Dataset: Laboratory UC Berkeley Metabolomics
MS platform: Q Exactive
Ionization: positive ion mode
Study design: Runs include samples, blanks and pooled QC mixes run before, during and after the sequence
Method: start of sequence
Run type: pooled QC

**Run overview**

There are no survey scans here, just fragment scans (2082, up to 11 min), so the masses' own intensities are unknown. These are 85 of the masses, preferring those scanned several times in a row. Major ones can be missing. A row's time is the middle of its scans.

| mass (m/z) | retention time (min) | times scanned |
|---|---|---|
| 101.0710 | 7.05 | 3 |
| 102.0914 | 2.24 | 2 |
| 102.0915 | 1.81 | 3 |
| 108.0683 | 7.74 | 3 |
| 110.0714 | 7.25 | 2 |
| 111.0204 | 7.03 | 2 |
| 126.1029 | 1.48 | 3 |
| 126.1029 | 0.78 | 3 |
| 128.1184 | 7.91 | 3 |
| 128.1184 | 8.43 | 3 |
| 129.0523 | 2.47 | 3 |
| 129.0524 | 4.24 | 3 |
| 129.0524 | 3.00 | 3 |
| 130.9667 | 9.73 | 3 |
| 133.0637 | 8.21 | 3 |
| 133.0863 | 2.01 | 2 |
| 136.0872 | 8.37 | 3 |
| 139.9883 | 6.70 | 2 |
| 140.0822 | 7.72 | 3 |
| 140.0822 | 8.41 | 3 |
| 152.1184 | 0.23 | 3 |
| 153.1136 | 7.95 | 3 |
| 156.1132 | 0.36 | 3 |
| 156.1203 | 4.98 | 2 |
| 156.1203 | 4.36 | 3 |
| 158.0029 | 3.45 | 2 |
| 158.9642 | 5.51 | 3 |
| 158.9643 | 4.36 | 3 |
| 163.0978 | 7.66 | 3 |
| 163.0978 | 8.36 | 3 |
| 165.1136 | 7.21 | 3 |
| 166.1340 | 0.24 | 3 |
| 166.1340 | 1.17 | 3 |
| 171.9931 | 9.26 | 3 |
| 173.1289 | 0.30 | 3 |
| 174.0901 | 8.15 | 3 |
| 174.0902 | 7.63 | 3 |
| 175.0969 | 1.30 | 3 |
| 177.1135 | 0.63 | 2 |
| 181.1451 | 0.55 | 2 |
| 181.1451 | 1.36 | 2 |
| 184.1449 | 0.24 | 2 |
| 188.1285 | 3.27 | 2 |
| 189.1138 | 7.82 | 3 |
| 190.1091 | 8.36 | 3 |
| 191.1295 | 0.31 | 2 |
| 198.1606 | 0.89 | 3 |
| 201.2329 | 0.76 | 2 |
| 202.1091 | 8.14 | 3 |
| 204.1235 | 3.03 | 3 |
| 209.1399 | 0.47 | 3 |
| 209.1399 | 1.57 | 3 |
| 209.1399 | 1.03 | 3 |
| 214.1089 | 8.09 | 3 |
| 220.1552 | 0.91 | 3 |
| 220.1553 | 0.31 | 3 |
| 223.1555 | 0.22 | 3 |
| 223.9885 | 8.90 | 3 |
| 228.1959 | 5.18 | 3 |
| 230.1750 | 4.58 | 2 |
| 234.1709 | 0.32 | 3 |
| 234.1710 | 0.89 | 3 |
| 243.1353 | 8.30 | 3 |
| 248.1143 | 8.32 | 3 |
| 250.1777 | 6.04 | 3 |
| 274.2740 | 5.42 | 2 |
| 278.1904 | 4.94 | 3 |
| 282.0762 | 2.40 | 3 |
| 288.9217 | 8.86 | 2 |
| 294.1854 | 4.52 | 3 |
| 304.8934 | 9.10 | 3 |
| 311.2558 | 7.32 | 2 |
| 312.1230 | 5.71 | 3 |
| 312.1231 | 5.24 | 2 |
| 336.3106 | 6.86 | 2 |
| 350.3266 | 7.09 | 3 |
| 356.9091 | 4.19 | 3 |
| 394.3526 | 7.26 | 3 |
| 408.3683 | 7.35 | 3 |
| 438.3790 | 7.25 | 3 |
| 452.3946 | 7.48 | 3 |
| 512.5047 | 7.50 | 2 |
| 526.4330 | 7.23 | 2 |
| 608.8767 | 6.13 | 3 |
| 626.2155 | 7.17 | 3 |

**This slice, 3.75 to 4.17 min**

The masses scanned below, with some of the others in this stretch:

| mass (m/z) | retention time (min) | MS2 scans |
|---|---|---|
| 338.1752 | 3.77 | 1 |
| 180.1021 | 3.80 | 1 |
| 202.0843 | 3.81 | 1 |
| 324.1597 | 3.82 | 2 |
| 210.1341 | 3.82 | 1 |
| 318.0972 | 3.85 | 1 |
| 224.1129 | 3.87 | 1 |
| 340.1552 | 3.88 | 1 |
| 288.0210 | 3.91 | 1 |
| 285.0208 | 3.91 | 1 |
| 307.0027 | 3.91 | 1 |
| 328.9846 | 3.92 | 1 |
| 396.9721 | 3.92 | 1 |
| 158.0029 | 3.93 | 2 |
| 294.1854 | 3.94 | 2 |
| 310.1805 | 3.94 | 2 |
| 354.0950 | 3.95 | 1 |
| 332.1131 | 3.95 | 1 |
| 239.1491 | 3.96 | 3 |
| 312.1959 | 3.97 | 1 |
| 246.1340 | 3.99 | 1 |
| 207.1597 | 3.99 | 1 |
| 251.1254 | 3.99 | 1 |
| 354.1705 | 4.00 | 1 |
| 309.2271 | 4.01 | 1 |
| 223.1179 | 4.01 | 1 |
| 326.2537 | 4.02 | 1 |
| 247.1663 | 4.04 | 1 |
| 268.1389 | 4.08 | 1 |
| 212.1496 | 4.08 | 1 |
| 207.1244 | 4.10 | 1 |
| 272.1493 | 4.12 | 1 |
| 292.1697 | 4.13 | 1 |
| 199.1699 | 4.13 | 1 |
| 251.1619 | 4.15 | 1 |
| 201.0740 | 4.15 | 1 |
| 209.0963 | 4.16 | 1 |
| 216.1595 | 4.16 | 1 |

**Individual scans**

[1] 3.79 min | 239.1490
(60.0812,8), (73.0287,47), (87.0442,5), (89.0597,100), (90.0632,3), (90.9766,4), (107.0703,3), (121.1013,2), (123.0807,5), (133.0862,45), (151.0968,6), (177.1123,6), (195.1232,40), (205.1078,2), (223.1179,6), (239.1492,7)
The ion is C10H23O6+. May be an in-source fragment.
Peak assignments: 239.1492 C10H23O6+ (precursor); 223.1179 C9H19O6+ loss of CH4; 195.1232 C8H19O5+ loss of C2H4O; 177.1123 C8H17O4+ loss of C2H6O2; 151.0968 C6H15O4+ loss of C4H8O2; 133.0862 C6H13O3+; 123.0807 C8H11O+; 89.0597 C4H9O2+; 87.0442 C4H7O2+; 73.0287 C3H5O2+

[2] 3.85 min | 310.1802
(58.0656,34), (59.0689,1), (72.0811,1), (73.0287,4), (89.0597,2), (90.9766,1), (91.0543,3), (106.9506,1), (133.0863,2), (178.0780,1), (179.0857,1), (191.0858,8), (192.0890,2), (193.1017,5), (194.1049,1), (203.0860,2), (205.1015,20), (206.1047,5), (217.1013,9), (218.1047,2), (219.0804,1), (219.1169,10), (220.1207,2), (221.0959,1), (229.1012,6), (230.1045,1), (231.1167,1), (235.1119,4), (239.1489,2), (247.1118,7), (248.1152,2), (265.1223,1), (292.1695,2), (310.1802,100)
The ion is C20H24NO2+.
Peak assignments: 310.1802 C20H24NO2+ (precursor); 292.1695 C20H22NO+ loss of H2O; 247.1118 C18H15O+; 235.1119 C17H15O+ loss of C3H9NO; 229.1012 C18H13+; 221.0959 C16H13O+ loss of C4H11NO; 219.1169 C17H15+ loss of C3H9NO2; 217.1013 C17H13+; 205.1015 C16H13+; 193.1017 C15H13+; 191.0858 C15H11+; 91.0543 C7H7+; 73.0287 C3H5O2+; 58.0656 C3H8N+

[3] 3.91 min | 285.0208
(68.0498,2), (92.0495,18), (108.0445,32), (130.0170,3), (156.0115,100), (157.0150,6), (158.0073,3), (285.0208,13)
The ion is C10H10ClN4O2S+. Likely class: Benzene and substituted derivatives.
Peak assignments: 285.0208 C10H10ClN4O2S+ (precursor); 156.0115 C6H6NO2S+; 108.0445 C6H6NO+; 92.0495 C6H6N+

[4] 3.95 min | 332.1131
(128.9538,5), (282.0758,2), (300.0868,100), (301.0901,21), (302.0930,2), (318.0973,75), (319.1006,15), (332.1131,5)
Ion C17H18NO6+, likely [M+H]+ of C17H17NO6; structure open.
Peak assignments: 332.1131 C17H18NO6+ (precursor); 318.0973 C16H16NO6+ loss of CH2; 300.0868 C16H14NO5+ loss of CH4O

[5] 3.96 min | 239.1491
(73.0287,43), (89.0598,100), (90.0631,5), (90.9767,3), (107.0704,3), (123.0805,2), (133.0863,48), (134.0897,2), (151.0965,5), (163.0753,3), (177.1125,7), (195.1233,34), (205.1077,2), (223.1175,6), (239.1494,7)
The ion is C10H23O6+. May be an in-source fragment.
Peak assignments: 239.1494 C10H23O6+ (precursor); 223.1175 C9H19O6+ loss of CH4; 195.1233 C8H19O5+ loss of C2H4O; 177.1125 C8H17O4+ loss of C2H6O2; 151.0965 C6H15O4+ loss of C4H8O2; 133.0863 C6H13O3+; 89.0598 C4H9O2+; 73.0287 C3H5O2+

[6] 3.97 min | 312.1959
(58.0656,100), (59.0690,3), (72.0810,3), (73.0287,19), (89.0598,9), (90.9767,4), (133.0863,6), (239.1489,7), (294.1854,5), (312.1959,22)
Ion C20H26NO2+, likely [M+H]+ of C20H25NO2; structure open.
Peak assignments: 312.1959 C20H26NO2+ (precursor); 294.1854 C20H24NO+ loss of H2O; 73.0287 C3H5O2+; 58.0656 C3H8N+

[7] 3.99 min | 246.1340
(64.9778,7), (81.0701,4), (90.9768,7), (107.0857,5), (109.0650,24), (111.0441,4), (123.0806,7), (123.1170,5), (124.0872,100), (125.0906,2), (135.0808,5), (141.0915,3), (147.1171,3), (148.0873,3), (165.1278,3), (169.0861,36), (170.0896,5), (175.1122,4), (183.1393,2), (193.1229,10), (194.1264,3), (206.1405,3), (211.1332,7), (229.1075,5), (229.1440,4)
Ion C11H20NO5+, likely [M+NH4]+ of C11H16O5; structure open.

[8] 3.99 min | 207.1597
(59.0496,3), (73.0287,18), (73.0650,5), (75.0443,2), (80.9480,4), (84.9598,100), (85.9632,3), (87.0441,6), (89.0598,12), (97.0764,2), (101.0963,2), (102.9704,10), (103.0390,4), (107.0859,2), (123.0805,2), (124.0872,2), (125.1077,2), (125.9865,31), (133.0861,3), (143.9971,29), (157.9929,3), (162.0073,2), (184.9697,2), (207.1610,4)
Best ion formula, uncertain: C10H23O4+. The call may need more than this one scan. Some main peaks are unassigned, so the spectrum may be mixed.

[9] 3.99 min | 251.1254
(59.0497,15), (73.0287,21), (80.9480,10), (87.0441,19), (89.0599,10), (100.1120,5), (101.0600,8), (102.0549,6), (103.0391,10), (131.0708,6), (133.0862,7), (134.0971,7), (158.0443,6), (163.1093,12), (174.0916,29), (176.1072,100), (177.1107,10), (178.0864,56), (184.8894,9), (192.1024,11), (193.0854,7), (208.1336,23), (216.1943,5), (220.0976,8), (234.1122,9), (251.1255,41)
Low-mass fragments fit 134.0971 C9H12N+, 133.0862 C6H13O3+, 131.0708 C6H11O3+, 103.0391 C4H7O3+, 102.0549 C4H8NO2+, 101.0600 C5H9O2+, 89.0599 C4H9O2+, 87.0441 C4H7O2+, 73.0287 C3H5O2+, 59.0497 C3H7O+. No formula scored well. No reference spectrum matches.

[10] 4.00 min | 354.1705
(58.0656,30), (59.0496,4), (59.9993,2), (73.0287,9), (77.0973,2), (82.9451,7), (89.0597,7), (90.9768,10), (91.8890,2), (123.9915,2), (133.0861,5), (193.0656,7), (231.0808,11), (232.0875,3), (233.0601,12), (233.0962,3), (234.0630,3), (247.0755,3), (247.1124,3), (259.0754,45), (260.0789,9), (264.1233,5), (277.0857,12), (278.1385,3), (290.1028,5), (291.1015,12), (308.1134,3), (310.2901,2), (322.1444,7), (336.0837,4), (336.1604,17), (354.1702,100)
The ion is C21H24NO4+.
Peak assignments: 354.1702 C21H24NO4+ (precursor); 336.1604 C21H22NO3+ loss of H2O; 322.1444 C20H20NO3+ loss of CH4O; 291.1015 C19H15O3+; 278.1385 C15H20NO4+ loss of C6H4; 277.0857 C18H13O3+; 264.1233 C14H18NO4+ loss of C7H6; 259.0754 C18H11O2+; 247.1124 C18H15O+; 233.0962 C17H13O+; 193.0656 C14H9O+; 73.0287 C3H5O2+; 59.0496 C3H7O+; 58.0656 C3H8N+

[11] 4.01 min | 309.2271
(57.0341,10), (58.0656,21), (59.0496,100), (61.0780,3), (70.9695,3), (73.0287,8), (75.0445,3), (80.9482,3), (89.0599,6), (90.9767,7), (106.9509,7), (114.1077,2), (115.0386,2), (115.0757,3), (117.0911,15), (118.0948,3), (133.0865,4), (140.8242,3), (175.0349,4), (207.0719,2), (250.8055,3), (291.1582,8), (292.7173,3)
Ion C15H33O6+, likely [M+H]+ of C15H32O6; structure open.
Peak assignments: 117.0911 C6H13O2+; 89.0599 C4H9O2+; 73.0287 C3H5O2+; 59.0496 C3H7O+; 57.0341 C3H5O+
Possible structures for C15H32O6 [M+H]+ (probability): PPG (5), CC(O)COC(C)COC(C)COC(C)COC(C)CO, p=28%; CC(O)COCC(C)OC(C)COCC(C)OC(C)CO, p=8%; CC(O)COC(C)COCC(C)OCC(C)OCC(C)O, p=4%; OCCCOCCCOCCCOCCCOCCCO, p=3%; not listed, p=57%

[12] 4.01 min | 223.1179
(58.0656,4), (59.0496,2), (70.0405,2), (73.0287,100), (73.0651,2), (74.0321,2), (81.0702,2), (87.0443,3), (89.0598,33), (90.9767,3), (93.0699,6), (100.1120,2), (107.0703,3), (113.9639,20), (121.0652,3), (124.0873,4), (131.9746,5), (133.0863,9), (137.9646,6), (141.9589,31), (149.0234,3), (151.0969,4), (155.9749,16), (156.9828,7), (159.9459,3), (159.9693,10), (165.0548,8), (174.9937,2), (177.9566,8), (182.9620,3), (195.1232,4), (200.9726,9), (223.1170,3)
Likely 2-[2-[2-(2-hydroxyethoxy)ethoxy]ethoxy]ethyl formate, O=COCCOCCOCCOCCO (C9H18O6, [M+H]+).
Peak assignments: 223.1170 C9H19O6+ (precursor); 133.0863 C6H13O3+ (*CCOCCOCCO); 93.0699 C7H9+; 89.0598 C4H9O2+ (*CCOCCO); 73.0287 C3H5O2+
Possible structures for C9H18O6 [M+H]+ (probability): 2-[2-[2-(2-hydroxyethoxy)ethoxy]ethoxy]ethyl formate, O=COCCOCCOCCOCCO, p=76%; not listed, p=24%

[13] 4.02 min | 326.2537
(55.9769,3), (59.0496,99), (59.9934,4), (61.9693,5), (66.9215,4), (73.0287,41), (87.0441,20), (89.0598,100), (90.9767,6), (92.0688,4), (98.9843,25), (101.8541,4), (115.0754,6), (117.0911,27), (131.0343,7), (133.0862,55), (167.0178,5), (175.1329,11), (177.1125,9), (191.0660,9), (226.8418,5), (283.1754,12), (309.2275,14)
Elutes with scan 11, and the two masses fit one molecule, C15H32O6, as [M+H]+ there and [M+NH4]+ here. [M+NH4]+ of C15H32O6; probably PPG (5), CC(O)COC(C)COC(C)COC(C)COC(C)CO or a near isomer. Likely class: Organooxygen compounds.
Peak assignments: 309.2275 C15H33O6+ loss of NH3; 177.1125 C8H17O4+; 175.1329 C9H19O3+; 133.0862 C6H13O3+; 131.0343 C5H7O4+; 117.0911 C6H13O2+; 115.0754 C6H11O2+; 89.0598 C4H9O2+; 87.0441 C4H7O2+; 73.0287 C3H5O2+; 59.0496 C3H7O+
Possible structures for C15H32O6 [M+NH4]+ (probability): PPG (5), CC(O)COC(C)COC(C)COC(C)COC(C)CO, p=35%; OCCCOCCCOCCCOCCCOCCCO, p=29%; not listed, p=36%

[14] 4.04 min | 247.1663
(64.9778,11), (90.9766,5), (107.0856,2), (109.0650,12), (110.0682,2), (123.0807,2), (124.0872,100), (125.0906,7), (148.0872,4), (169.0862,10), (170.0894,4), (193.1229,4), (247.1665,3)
Best ion formula, uncertain: C12H19N6+. A better scan would help confirm this.
Peak assignments: 247.1665 C12H19N6+ (precursor); 124.0872 C6H10N3+

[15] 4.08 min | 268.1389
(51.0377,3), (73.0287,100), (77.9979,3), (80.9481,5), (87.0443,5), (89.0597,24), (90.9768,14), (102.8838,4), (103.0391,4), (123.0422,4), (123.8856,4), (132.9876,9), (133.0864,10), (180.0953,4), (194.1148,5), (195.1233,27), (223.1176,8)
Ion C10H22NO7+, likely [M+NH4]+ of C10H18O7; structure open. Likely class: Carboxylic acids and derivatives.
Peak assignments: 223.1176 C9H19O6+ loss of CH3NO; 195.1233 C8H19O5+ loss of C2H3NO2; 133.0864 C6H13O3+; 103.0391 C4H7O3+; 89.0597 C4H9O2+; 87.0443 C4H7O2+; 73.0287 C3H5O2+
Possible structures for C10H18O7 [M+NH4]+ (probability): 2-[2-[2-(2-formyloxyethoxy)ethoxy]ethoxy]ethyl formate, O=COCCOCCOCCOCCOC=O, p=40%; O=CC(=O)OCCOCCOCCOCCO (in silico), p=6%; not listed, p=54%

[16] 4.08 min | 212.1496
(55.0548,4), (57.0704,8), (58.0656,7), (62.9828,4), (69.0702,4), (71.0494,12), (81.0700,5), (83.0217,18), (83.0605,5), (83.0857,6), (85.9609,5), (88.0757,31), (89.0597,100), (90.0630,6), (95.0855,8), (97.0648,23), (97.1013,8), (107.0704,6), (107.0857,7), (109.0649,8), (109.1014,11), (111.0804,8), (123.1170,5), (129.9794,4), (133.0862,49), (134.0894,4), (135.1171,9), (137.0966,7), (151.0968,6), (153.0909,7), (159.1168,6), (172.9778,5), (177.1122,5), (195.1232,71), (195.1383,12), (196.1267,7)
Best ion formula, uncertain: C8H22NO5+.
Peak assignments: 195.1232 C8H19O5+ loss of NH3; 177.1122 C8H17O4+ loss of H2O + NH3; 151.0968 C6H15O4+ loss of C2H7NO; 133.0862 C6H13O3+; 111.0804 C7H11O+; 109.0649 C7H9O+; 107.0704 C4H11O3+; 97.1013 C7H13+; 97.0648 C6H9O+; 95.0855 C7H11+; 89.0597 C4H9O2+; 88.0757 C4H10NO+; 83.0857 C6H11+; 81.0700 C6H9+; 71.0494 C4H7O+; 69.0702 C5H9+; 58.0656 C3H8N+; 57.0704 C4H9+; 55.0548 C4H7+

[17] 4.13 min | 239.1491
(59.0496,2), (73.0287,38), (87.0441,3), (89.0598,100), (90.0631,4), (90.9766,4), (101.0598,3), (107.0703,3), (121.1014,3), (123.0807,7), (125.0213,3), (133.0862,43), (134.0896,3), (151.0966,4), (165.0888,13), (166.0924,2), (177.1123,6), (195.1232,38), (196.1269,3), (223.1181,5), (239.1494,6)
The ion is C10H23O6+. May be an in-source fragment.
Peak assignments: 239.1494 C10H23O6+ (precursor); 223.1181 C9H19O6+ loss of CH4; 195.1232 C8H19O5+ loss of C2H4O; 177.1123 C8H17O4+ loss of C2H6O2; 133.0862 C6H13O3+; 123.0807 C8H11O+; 89.0598 C4H9O2+; 73.0287 C3H5O2+

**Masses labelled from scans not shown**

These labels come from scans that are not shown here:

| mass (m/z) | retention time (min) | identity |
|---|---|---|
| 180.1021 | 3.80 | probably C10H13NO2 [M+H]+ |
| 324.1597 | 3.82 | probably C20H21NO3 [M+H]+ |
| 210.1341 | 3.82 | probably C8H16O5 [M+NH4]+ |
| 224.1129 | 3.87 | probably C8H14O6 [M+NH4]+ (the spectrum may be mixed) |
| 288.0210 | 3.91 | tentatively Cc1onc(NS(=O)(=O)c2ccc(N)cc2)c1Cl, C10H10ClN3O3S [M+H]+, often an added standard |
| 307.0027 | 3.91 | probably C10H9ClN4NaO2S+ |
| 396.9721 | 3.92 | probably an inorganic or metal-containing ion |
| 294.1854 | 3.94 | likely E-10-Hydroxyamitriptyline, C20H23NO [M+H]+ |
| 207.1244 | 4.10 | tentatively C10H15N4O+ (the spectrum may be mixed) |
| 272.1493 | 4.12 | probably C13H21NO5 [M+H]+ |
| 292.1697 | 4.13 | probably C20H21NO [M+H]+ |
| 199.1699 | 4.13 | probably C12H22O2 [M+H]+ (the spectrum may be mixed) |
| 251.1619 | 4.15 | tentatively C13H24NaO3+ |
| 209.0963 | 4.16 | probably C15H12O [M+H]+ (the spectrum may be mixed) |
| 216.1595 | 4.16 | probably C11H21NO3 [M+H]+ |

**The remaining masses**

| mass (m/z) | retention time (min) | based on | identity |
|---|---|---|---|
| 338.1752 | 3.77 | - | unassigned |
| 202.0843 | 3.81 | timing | probably [M+Na]+ of the molecule that gives 180.1021 (C10H13NO2) |
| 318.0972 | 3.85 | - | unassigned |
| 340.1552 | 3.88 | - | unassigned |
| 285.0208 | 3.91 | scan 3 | C10H10ClN4O2S+ |
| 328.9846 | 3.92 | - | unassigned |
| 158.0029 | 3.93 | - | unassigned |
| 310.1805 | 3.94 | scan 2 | C20H24NO2+ |
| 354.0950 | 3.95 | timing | probably [M+Na]+ of the molecule that gives 332.1131 (C17H17NO6) |
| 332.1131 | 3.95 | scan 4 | probably C17H17NO6 [M+H]+ |
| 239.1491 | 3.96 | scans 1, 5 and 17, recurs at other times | C10H23O6+ (perhaps background, or a peak's tail) |
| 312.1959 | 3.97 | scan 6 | probably C20H25NO2 [M+H]+ |
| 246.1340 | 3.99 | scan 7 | probably C11H16O5 [M+NH4]+ |
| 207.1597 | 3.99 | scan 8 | tentatively C10H23O4+ (the spectrum may be mixed) |
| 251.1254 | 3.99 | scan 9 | unassigned |
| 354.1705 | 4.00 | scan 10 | C21H24NO4+ |
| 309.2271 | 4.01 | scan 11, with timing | probably [M+H]+ of the molecule that gives 326.2537 (likely PPG (5) or an isomer), usually a lab contaminant |
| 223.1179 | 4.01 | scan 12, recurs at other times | likely 2-[2-[2-(2-hydroxyethoxy)ethoxy]ethoxy]ethyl formate, C9H18O6 [M+H]+, usually a lab contaminant (perhaps background, or a peak's tail) |
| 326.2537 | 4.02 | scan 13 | likely PPG (5) or an isomer, C15H32O6 [M+NH4]+, usually a lab contaminant |
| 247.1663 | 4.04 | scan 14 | tentatively C12H19N6+ |
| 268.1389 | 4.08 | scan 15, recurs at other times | probably C10H18O7 [M+NH4]+ (perhaps background, or a peak's tail) |
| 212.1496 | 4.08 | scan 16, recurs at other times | tentatively C8H22NO5+ (perhaps background, or a peak's tail) |
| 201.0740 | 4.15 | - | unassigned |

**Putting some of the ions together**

- At 3.80 min, 2 masses probably come from one molecule, C10H13NO2: 180.1021 [M+H]+ and 202.0843 [M+Na]+.
- At 3.95 min, 2 masses probably come from one molecule, C17H17NO6: 332.1131 [M+H]+ and 354.0950 [M+Na]+.
- At 4.02 min, 2 masses probably come from one molecule, likely PPG (5) or an isomer (C15H32O6), usually a lab contaminant: 326.2537 [M+NH4]+ and 309.2271 [M+H]+.